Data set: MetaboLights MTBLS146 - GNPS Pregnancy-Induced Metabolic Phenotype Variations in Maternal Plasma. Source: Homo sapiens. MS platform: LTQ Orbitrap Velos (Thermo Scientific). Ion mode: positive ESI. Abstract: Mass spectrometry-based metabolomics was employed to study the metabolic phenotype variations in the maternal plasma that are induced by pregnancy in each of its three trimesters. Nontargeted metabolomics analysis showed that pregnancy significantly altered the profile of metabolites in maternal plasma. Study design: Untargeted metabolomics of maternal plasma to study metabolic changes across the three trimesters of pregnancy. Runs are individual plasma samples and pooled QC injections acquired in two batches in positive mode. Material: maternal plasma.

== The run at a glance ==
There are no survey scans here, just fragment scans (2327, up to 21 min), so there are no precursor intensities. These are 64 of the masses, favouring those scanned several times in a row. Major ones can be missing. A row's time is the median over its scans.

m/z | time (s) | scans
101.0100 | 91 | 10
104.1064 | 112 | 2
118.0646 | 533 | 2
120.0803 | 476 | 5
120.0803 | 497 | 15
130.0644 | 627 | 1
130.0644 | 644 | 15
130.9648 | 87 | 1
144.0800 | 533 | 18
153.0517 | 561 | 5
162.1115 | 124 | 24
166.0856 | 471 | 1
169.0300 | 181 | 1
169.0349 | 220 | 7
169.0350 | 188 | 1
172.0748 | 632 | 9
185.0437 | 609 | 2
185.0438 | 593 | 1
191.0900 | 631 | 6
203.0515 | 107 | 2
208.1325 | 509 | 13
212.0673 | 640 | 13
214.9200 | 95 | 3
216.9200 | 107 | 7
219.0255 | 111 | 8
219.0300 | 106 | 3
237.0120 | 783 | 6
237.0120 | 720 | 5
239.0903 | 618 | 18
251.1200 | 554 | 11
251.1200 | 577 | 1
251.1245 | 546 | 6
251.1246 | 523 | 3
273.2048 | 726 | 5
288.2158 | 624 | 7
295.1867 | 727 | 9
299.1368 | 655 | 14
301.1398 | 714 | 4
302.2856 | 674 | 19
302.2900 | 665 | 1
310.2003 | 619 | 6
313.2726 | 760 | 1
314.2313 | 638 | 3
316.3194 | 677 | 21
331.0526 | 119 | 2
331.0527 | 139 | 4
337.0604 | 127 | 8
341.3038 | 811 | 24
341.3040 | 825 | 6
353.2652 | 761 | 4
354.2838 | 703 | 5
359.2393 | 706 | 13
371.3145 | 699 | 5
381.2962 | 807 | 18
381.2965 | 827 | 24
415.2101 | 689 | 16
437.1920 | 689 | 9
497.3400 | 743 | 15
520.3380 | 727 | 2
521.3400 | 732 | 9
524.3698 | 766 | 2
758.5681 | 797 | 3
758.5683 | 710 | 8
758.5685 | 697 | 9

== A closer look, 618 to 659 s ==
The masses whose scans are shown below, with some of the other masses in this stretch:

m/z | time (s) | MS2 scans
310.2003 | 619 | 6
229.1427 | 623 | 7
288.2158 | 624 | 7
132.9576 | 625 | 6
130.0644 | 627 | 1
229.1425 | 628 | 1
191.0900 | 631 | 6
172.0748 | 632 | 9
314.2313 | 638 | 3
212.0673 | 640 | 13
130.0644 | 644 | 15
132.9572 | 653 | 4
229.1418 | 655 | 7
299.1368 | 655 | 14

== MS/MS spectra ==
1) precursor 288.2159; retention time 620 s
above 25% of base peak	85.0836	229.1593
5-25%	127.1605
Tentative composition C15H30NO4+. This scan alone may not settle the call. Much of the strong signal is not assigned to this ion.

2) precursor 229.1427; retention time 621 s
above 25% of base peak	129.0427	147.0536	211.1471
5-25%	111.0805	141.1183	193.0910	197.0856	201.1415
The ion is C12H21O4+. This scan alone may not settle the call. Much of the strong signal is not assigned to this ion.

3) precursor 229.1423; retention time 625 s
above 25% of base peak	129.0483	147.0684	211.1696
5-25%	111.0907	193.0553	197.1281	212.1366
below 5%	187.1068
The ion is C12H21O4+. This scan alone may not settle the call. Much of the strong signal is not assigned to this ion.

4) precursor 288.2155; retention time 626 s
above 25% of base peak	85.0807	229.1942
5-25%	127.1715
Tentative composition C15H30NO4+. This scan alone may not settle the call. Much of the strong signal is not assigned to this ion.

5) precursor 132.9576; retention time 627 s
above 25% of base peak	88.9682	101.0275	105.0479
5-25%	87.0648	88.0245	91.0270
Likely inorganic or metal-containing ion. This scan alone may not settle the call. (p = 0.74)

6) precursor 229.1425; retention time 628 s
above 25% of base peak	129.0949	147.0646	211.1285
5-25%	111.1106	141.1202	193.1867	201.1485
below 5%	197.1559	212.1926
Tentative composition C12H21O4+. This scan alone may not settle the call.

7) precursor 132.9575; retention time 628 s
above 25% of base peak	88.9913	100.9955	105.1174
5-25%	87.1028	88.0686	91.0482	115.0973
Likely inorganic or metal-containing ion. This scan alone may not settle the call. (p = 0.76)

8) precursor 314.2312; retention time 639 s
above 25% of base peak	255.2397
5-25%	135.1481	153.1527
Tentative composition C17H32NO4+. This scan alone may not settle the call. Much of the strong signal is not assigned to this ion.

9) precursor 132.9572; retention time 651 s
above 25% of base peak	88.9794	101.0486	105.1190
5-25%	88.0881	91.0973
Likely inorganic or metal-containing ion. This scan alone may not settle the call. (p = 0.59)

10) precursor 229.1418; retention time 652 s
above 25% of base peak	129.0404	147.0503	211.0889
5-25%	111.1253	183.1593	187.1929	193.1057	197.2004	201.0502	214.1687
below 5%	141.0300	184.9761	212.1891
Tentative composition C12H21O4+. This scan alone may not settle the call. Much of the strong signal is not assigned to this ion.

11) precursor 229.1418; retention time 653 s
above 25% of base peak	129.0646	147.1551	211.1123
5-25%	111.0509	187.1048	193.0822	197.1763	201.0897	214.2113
Tentative composition C12H21O4+. This scan alone may not settle the call. Much of the strong signal is not assigned to this ion.

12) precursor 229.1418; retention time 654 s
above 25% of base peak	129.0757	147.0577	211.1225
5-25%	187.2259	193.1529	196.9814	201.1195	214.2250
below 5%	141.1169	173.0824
The ion is C12H21O4+. This scan alone may not settle the call. Much of the strong signal is not assigned to this ion.

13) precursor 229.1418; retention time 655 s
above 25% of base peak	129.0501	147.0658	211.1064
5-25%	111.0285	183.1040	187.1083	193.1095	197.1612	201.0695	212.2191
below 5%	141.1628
Tentative composition C12H21O4+. This scan alone may not settle the call. Much of the strong signal is not assigned to this ion.

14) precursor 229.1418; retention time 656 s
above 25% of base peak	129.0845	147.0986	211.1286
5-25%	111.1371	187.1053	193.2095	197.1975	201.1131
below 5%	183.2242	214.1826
Tentative composition C12H21O4+. This scan alone may not settle the call.

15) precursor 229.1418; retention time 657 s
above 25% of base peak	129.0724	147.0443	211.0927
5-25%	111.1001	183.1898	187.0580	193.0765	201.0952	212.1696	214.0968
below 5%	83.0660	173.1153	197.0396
Tentative composition C12H21O4+. This scan alone may not settle the call. Much of the strong signal is not assigned to this ion.

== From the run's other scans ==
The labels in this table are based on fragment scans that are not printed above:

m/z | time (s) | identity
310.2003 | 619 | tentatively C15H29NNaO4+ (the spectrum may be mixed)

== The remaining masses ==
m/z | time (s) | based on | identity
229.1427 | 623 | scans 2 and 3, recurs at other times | probably C12H21O4+ (the spectrum may be mixed) (perhaps background, or a peak's tail)
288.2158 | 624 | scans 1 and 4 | tentatively C15H30NO4+ (the spectrum may be mixed)
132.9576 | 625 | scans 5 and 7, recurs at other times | probably an inorganic or metal-containing ion (perhaps background, or a peak's tail)
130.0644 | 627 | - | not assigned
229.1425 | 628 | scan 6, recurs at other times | tentatively C12H21O4+ (perhaps background, or a peak's tail)
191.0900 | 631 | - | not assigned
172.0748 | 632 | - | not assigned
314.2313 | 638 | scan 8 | tentatively C17H32NO4+ (the spectrum may be mixed)
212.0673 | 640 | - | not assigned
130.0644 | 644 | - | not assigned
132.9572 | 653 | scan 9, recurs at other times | probably an inorganic or metal-containing ion (perhaps background, or a peak's tail)
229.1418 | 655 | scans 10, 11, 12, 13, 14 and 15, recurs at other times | tentatively C12H21O4+ (the spectrum may be mixed) (perhaps background, or a peak's tail)
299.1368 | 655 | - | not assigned